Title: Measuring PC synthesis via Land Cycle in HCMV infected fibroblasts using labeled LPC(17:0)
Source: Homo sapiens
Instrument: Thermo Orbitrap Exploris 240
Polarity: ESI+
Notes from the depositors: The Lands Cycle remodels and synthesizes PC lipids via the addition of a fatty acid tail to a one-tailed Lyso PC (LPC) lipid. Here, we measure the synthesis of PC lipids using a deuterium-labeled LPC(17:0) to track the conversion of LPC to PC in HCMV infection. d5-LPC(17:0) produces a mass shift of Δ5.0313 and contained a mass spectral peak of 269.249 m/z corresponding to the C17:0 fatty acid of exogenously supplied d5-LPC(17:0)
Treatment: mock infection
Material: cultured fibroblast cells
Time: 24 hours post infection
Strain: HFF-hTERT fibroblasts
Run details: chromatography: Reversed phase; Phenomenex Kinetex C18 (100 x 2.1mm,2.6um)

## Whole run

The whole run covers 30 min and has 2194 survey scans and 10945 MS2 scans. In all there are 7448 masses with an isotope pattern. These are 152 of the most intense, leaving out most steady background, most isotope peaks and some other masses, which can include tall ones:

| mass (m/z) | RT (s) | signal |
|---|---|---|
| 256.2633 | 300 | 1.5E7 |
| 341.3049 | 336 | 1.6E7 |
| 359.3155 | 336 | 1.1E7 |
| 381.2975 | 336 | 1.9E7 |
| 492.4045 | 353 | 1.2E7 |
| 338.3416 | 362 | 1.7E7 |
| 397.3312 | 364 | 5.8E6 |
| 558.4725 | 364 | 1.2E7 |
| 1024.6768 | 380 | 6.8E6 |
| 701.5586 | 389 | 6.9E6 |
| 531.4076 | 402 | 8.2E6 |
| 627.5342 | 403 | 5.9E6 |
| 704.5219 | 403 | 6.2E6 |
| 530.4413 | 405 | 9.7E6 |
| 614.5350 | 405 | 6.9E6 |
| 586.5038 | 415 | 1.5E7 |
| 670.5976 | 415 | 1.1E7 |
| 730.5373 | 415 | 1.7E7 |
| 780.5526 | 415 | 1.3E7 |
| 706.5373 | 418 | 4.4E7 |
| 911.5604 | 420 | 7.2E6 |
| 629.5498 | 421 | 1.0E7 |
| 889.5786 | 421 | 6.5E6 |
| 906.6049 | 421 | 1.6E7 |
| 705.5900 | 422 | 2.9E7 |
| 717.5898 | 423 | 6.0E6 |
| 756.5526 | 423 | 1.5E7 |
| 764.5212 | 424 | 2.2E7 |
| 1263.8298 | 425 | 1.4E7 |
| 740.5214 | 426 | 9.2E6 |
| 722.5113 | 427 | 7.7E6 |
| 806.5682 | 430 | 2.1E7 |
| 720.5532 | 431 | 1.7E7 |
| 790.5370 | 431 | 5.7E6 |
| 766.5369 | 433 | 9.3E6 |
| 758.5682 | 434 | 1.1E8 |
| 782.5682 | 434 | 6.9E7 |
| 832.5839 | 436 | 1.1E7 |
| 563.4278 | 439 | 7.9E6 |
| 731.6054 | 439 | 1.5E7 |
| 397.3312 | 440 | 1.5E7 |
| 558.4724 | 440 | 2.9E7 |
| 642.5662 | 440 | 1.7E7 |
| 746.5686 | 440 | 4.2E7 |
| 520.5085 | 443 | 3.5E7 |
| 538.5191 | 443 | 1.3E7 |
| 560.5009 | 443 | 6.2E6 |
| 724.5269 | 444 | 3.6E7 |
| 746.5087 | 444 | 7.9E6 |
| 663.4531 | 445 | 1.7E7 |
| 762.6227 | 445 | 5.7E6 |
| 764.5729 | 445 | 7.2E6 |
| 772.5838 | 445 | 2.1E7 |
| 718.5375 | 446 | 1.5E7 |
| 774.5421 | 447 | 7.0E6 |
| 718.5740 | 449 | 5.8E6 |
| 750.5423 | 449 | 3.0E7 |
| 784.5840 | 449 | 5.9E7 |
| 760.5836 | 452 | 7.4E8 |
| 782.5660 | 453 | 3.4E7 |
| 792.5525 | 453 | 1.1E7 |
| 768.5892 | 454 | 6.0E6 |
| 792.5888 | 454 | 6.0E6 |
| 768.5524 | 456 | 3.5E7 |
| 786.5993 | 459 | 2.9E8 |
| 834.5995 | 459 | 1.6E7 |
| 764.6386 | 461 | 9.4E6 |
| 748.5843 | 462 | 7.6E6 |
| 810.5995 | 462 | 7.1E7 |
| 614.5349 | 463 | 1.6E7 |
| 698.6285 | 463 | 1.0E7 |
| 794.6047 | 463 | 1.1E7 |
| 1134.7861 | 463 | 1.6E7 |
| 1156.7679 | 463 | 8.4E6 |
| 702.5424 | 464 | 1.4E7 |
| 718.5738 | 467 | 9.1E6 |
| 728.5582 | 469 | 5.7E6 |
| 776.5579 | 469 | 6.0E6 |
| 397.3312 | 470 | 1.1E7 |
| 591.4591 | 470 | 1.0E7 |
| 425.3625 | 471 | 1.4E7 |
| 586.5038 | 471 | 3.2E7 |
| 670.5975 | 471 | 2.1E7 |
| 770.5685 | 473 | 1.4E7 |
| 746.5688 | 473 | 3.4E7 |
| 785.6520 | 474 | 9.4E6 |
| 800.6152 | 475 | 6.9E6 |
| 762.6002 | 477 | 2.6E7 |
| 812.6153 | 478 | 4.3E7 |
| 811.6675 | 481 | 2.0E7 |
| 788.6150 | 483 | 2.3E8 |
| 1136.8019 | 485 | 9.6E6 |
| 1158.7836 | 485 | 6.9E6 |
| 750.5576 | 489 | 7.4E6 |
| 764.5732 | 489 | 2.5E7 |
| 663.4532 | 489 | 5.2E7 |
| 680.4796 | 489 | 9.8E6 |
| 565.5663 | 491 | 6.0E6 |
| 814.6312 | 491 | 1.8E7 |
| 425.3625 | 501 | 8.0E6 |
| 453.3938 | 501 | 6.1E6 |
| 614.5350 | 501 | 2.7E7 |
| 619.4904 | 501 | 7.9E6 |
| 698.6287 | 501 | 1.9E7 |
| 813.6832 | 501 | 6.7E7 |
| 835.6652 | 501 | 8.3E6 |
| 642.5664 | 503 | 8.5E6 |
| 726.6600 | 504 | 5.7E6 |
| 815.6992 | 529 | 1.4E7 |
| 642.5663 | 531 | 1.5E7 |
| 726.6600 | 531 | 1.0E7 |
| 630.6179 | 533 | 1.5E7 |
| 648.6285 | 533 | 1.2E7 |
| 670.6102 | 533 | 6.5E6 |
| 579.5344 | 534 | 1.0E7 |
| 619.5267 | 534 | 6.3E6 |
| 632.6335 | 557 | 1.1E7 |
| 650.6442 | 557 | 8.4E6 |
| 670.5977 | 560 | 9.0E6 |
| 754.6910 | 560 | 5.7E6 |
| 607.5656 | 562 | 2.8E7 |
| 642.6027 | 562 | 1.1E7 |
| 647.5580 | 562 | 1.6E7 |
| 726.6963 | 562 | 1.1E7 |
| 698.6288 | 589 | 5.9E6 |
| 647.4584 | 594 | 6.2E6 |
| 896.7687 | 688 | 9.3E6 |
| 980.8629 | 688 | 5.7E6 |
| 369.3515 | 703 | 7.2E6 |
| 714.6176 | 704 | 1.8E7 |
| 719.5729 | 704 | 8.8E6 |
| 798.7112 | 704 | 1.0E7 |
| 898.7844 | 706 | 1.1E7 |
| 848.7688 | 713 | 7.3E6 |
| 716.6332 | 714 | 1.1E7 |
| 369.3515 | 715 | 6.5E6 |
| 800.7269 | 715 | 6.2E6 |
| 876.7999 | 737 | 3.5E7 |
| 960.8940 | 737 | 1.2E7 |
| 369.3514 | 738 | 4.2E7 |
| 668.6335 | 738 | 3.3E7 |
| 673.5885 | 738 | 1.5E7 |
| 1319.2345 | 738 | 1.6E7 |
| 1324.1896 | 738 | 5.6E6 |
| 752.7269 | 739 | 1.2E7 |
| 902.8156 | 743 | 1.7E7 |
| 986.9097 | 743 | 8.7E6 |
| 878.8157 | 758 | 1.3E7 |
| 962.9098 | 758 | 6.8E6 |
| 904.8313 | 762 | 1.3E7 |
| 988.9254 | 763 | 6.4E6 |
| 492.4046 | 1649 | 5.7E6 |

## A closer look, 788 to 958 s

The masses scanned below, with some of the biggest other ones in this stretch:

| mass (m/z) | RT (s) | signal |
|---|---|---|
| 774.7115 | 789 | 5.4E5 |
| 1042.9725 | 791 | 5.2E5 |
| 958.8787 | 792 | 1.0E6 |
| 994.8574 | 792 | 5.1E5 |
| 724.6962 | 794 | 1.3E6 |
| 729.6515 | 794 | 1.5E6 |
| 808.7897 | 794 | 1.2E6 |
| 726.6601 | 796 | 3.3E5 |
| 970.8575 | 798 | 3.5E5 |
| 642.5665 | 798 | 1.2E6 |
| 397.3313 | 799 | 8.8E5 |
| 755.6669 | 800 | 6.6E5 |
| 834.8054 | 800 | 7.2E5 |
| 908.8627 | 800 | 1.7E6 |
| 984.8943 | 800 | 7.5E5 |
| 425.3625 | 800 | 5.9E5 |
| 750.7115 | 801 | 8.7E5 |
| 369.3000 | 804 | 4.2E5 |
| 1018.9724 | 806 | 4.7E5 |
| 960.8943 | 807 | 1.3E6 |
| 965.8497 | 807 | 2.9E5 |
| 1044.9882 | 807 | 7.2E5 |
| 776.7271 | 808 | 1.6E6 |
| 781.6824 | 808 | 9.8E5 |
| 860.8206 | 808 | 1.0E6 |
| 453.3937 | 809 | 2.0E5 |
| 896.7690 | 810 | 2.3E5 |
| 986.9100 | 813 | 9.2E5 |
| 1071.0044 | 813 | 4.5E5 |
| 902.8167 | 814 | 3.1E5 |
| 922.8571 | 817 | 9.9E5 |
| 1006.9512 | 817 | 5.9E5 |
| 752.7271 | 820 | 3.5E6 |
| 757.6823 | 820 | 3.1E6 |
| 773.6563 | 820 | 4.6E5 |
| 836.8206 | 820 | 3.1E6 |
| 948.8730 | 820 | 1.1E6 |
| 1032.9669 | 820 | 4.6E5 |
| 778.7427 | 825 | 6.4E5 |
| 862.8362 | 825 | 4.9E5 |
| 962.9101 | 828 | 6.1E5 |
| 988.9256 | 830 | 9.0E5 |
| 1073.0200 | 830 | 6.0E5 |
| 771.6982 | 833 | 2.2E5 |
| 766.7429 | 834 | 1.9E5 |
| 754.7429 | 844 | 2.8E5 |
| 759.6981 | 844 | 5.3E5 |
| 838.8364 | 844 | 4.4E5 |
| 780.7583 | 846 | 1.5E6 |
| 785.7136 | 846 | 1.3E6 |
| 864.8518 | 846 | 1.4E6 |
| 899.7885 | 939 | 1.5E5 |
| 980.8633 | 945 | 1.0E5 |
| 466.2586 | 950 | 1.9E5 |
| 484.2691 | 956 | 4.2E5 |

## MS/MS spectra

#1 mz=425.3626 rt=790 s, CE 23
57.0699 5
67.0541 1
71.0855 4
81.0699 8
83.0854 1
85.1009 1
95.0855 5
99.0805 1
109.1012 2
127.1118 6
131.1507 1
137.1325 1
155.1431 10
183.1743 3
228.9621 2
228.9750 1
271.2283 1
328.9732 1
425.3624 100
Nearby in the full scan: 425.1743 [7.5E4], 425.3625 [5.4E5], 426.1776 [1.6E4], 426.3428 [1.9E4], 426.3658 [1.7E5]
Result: The ion is C26H49O4+. May be an in-source fragment.
Assigned peaks: m/z 425.3624 C26H49O4+ precursor | m/z 183.1743 C12H23O+ | m/z 155.1431 C10H19O+ | m/z 137.1325 C10H17+ | m/z 127.1118 C8H15O+ | m/z 109.1012 C8H13+ | m/z 99.0805 C6H11O+ | m/z 95.0855 C7H11+ | m/z 85.1009 C6H13+ | m/z 83.0854 C6H11+ | m/z 81.0699 C6H9+ | m/z 71.0855 C5H11+ | m/z 67.0541 C5H7+ | m/z 57.0699 C4H9+

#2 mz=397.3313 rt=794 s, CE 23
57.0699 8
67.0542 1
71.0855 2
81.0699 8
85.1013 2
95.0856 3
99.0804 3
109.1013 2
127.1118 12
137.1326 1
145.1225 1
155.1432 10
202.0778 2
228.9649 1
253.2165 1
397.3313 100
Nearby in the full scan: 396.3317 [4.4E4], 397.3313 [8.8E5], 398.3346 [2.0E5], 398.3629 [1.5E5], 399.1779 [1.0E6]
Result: The ion is C24H45O4+. Likely class: Fatty Acyls. May be an in-source fragment.
Assigned peaks: m/z 397.3313 C24H45O4+ precursor | m/z 253.2165 C16H29O2+ | m/z 155.1432 C10H19O+ | m/z 145.1225 C8H17O2+ | m/z 137.1326 C10H17+ | m/z 127.1118 C8H15O+ | m/z 109.1013 C8H13+ | m/z 99.0804 C6H11O+ | m/z 95.0856 C7H11+ | m/z 85.1013 C6H13+ | m/z 81.0699 C6H9+ | m/z 71.0855 C5H11+ | m/z 67.0542 C5H7+ | m/z 57.0699 C4H9+

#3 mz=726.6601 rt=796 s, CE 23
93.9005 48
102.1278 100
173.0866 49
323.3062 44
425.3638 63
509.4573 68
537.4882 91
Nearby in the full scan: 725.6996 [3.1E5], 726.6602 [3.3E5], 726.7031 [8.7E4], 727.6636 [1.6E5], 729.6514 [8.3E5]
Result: The ion is C44H88NO6+. Likely class: Glycerolipids.
Assigned peaks: m/z 537.4882 C34H65O4+ | m/z 509.4573 C32H61O4+

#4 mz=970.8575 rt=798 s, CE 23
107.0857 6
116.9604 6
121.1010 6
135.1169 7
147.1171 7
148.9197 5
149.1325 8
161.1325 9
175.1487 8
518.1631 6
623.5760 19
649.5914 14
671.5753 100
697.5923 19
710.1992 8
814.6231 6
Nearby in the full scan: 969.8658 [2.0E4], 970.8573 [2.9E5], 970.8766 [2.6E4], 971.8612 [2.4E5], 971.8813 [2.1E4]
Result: No annotation.

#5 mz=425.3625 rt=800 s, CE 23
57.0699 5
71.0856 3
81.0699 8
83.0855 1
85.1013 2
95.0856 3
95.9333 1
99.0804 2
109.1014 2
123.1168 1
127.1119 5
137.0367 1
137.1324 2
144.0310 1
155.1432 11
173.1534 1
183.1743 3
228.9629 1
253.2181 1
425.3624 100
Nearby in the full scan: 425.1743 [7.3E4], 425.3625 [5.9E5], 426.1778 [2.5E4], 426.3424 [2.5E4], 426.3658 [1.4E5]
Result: The ion is C26H49O4+. May be an in-source fragment.
Assigned peaks: m/z 425.3624 C26H49O4+ precursor | m/z 183.1743 C12H23O+ | m/z 173.1534 C10H21O2+ | m/z 155.1432 C10H19O+ | m/z 137.1324 C10H17+ | m/z 127.1119 C8H15O+ | m/z 123.1168 C9H15+ | m/z 109.1014 C8H13+ | m/z 99.0804 C6H11O+ | m/z 95.0856 C7H11+ | m/z 85.1013 C6H13+ | m/z 83.0855 C6H11+ | m/z 81.0699 C6H9+ | m/z 71.0856 C5H11+ | m/z 57.0699 C4H9+

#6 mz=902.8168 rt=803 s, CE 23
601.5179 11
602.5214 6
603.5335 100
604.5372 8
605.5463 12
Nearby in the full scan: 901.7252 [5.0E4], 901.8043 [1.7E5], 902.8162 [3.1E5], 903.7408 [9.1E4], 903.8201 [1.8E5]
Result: triacylglycerol; TG 54:3; C57H104O6; [M+NH4]+. Only the total of carbons and double bonds is known.
Assigned peaks: m/z 603.5335 C39H71O4+ | m/z 601.5179 C39H69O4+

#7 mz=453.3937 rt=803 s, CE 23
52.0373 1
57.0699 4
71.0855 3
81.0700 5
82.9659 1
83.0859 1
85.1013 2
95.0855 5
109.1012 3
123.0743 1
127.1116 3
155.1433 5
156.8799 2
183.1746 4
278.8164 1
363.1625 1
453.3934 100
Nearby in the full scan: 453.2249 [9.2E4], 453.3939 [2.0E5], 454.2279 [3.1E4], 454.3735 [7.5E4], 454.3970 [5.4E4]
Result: The ion is C28H53O4+. May be an in-source fragment.
Assigned peaks: m/z 453.3934 C28H53O4+ precursor | m/z 183.1746 C12H23O+ | m/z 155.1433 C10H19O+ | m/z 127.1116 C8H15O+ | m/z 109.1012 C8H13+ | m/z 95.0855 C7H11+ | m/z 85.1013 C6H13+ | m/z 83.0859 C6H11+ | m/z 81.0700 C6H9+ | m/z 71.0855 C5H11+ | m/z 57.0699 C4H9+

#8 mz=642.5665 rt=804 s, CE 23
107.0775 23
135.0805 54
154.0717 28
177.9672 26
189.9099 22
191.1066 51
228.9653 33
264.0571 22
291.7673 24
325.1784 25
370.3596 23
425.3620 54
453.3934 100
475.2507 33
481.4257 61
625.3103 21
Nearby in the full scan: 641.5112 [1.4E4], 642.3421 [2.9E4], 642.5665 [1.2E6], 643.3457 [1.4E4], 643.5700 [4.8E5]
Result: The ion is C38H76NO6+. Likely class: Glycerolipids.
Assigned peaks: m/z 481.4257 C30H57O4+ | m/z 453.3934 C28H53O4+ | m/z 425.3620 C26H49O4+ | m/z 191.1066 C12H15O2+ | m/z 154.0717 C4H12NO5+ | m/z 135.0805 C9H11O+

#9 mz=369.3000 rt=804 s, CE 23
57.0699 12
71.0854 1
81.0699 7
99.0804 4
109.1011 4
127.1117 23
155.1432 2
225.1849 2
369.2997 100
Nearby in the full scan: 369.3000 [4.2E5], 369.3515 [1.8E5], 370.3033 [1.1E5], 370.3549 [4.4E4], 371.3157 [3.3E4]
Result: The ion is C22H41O4+. Likely class: Fatty Acyls. May be an in-source fragment.
Assigned peaks: m/z 369.2997 C22H41O4+ precursor | m/z 225.1849 C14H25O2+ | m/z 155.1432 C10H19O+ | m/z 127.1117 C8H15O+ | m/z 109.1011 C8H13+ | m/z 99.0804 C6H11O+ | m/z 81.0699 C6H9+ | m/z 71.0854 C5H11+ | m/z 57.0699 C4H9+

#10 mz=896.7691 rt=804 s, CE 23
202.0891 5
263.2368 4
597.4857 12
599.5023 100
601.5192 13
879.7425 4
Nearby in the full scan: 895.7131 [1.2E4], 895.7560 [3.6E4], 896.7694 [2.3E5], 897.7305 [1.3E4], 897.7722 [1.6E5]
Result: triacylglycerol; TG 54:6; C57H98O6; [M+NH4]+.
Assigned peaks: m/z 879.7425 C57H99O6+ (NH3 lost) | m/z 601.5192 C39H69O4+ | m/z 599.5023 C39H67O4+ | m/z 597.4857 C39H65O4+ | m/z 263.2368 C18H31O+

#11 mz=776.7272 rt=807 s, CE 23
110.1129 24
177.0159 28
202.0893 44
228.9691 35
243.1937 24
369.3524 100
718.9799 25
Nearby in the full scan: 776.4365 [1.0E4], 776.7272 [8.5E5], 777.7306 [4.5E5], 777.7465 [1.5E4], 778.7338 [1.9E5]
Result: Tentatively the lipid CE 26:3 (C53H90O2, [M+NH4]+).

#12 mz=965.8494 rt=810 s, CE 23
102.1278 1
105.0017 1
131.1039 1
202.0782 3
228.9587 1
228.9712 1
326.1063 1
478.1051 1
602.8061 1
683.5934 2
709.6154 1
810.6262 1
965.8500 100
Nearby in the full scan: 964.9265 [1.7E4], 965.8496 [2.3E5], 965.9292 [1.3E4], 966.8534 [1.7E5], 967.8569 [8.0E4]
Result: The ion is C61H114NaO6+. This ion alone may not settle the call.

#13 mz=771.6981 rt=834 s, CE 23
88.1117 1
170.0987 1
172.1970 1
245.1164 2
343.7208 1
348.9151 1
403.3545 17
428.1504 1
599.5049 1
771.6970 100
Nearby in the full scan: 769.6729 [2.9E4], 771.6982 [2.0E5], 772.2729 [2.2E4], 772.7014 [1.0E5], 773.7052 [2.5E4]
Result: Tentative composition C52H92NaO2+. This ion alone may not settle the call.
Assigned peaks: m/z 771.6970 C52H92NaO2+ precursor | m/z 403.3545 C25H48NaO2+

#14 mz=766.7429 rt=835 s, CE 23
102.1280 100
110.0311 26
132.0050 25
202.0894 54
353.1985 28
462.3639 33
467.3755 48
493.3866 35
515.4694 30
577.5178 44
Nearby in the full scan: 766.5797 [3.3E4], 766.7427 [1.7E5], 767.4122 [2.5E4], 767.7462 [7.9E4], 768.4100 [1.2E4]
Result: Tentative composition C52H96NO2+. Some main peaks are unassigned, so the spectrum may be mixed.

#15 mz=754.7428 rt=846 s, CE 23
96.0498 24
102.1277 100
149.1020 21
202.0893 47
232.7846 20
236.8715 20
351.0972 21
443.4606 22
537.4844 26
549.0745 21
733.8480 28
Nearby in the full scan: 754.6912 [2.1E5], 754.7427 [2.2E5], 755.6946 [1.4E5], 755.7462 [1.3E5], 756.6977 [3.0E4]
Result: Tentative composition C51H96NO2+. Some main peaks are unassigned, so the spectrum may be mixed.

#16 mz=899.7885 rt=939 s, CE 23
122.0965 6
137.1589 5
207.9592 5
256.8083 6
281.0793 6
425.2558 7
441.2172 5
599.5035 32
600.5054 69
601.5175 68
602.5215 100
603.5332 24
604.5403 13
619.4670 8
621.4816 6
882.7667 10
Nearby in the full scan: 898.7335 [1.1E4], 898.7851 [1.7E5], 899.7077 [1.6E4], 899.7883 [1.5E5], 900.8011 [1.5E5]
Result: The ion is C57H104NO6+. What was isolated is the M+1 isotope of that ion.

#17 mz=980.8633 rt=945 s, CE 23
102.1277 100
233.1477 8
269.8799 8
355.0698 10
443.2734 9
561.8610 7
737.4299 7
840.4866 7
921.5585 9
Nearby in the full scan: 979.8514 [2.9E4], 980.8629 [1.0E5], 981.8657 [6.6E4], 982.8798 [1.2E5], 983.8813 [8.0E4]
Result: Tentative composition C63H114NO6+.

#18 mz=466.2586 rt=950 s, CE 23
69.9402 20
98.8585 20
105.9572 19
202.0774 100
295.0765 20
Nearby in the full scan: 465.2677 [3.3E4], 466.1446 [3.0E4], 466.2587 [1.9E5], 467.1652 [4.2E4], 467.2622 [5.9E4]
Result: Candidate ion formulas, none certain: C28H36NO5+, score 0.11.

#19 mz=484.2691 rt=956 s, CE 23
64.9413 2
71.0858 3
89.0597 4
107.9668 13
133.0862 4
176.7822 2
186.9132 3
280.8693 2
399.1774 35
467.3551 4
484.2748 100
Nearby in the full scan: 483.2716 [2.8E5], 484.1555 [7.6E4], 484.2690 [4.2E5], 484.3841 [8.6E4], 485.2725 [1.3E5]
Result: Unknown.

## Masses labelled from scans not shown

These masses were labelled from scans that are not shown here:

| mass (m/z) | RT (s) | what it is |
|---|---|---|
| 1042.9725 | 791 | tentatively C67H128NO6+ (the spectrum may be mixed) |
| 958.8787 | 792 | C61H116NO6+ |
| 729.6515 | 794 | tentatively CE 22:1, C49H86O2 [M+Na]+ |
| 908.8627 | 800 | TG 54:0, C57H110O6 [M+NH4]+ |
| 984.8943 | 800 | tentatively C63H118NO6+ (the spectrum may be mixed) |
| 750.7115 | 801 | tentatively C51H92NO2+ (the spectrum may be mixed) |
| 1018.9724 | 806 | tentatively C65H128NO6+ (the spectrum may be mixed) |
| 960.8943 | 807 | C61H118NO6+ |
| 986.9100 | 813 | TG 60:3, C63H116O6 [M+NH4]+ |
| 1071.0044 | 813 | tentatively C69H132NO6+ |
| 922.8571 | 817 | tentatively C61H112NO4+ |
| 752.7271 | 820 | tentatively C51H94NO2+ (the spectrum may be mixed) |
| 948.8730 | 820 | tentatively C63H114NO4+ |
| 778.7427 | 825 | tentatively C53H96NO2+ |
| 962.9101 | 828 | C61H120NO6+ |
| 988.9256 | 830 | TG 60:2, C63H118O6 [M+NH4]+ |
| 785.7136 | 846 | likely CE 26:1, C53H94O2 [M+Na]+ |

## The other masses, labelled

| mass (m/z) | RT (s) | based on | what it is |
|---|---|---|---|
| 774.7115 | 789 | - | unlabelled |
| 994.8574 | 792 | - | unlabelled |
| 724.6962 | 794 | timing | probably [M+NH4]+ of the molecule that gives 729.6515 (tentatively CE 22:1) |
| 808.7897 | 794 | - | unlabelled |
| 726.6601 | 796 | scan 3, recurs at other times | C44H88NO6+ (perhaps background, or a peak's tail) |
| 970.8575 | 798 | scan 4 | unlabelled |
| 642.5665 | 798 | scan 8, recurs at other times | C38H76NO6+ (perhaps background, or a peak's tail) |
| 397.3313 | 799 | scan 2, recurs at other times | C24H45O4+ (perhaps background, or a peak's tail) |
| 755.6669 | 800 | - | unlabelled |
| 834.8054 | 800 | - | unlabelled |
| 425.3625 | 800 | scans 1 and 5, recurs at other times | C26H49O4+ (perhaps background, or a peak's tail) |
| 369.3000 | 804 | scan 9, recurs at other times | C22H41O4+ (perhaps background, or a peak's tail) |
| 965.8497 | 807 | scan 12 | probably C61H114NaO6+ |
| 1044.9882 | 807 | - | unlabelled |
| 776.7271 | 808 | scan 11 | tentatively CE 26:3, C53H90O2 [M+NH4]+ |
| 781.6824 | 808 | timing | probably [M+Na]+ of the molecule that gives 776.7271 (tentatively CE 26:3) |
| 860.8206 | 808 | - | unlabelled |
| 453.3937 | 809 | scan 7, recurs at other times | C28H53O4+ (perhaps background, or a peak's tail) |
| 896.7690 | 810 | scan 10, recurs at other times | TG 54:6, C57H98O6 [M+NH4]+ (perhaps background, or a peak's tail) |
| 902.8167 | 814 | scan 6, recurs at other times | TG 54:3, C57H104O6 [M+NH4]+ (perhaps background, or a peak's tail) |
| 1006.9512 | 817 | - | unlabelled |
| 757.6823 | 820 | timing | probably [M+Na]+ of the molecule that gives 752.7271 (tentatively C51H90O2) |
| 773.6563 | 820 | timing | probably [M+K]+ of the molecule that gives 752.7271 (tentatively C51H90O2) |
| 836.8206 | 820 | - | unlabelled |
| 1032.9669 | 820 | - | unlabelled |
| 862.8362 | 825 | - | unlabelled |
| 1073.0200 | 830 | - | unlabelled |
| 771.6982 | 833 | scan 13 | tentatively C52H92NaO2+ |
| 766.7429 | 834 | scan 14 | tentatively C52H96NO2+ (the spectrum may be mixed) |
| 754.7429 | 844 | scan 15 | tentatively C51H96NO2+ (the spectrum may be mixed) |
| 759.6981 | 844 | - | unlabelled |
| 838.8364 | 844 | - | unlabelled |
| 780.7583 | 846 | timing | probably [M+NH4]+ of the molecule that gives 785.7136 (likely CE 26:1) |
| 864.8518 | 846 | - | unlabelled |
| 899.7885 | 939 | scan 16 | perhaps an isotope peak of C57H104NO6+ |
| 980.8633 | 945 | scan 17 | tentatively C63H114NO6+ |
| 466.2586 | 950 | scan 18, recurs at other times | unlabelled (perhaps background, or a peak's tail) |
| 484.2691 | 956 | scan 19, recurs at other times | unlabelled (perhaps background, or a peak's tail) |

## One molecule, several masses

- At 794 s, 2 masses probably come from one molecule, tentatively CE 22:1 (C49H86O2): 729.6515 [M+Na]+ and 724.6962 [M+NH4]+.
- At 808 s, 2 masses probably come from one molecule, tentatively CE 26:3 (C53H90O2): 776.7271 [M+NH4]+ and 781.6824 [M+Na]+.
- At 820 s, 3 masses probably come from one molecule, C51H90O2: 752.7271 [M+NH4]+, 757.6823 [M+Na]+ and 773.6563 [M+K]+.
- At 846 s, 2 masses probably come from one molecule, likely CE 26:1 (C53H94O2): 785.7136 [M+Na]+ and 780.7583 [M+NH4]+.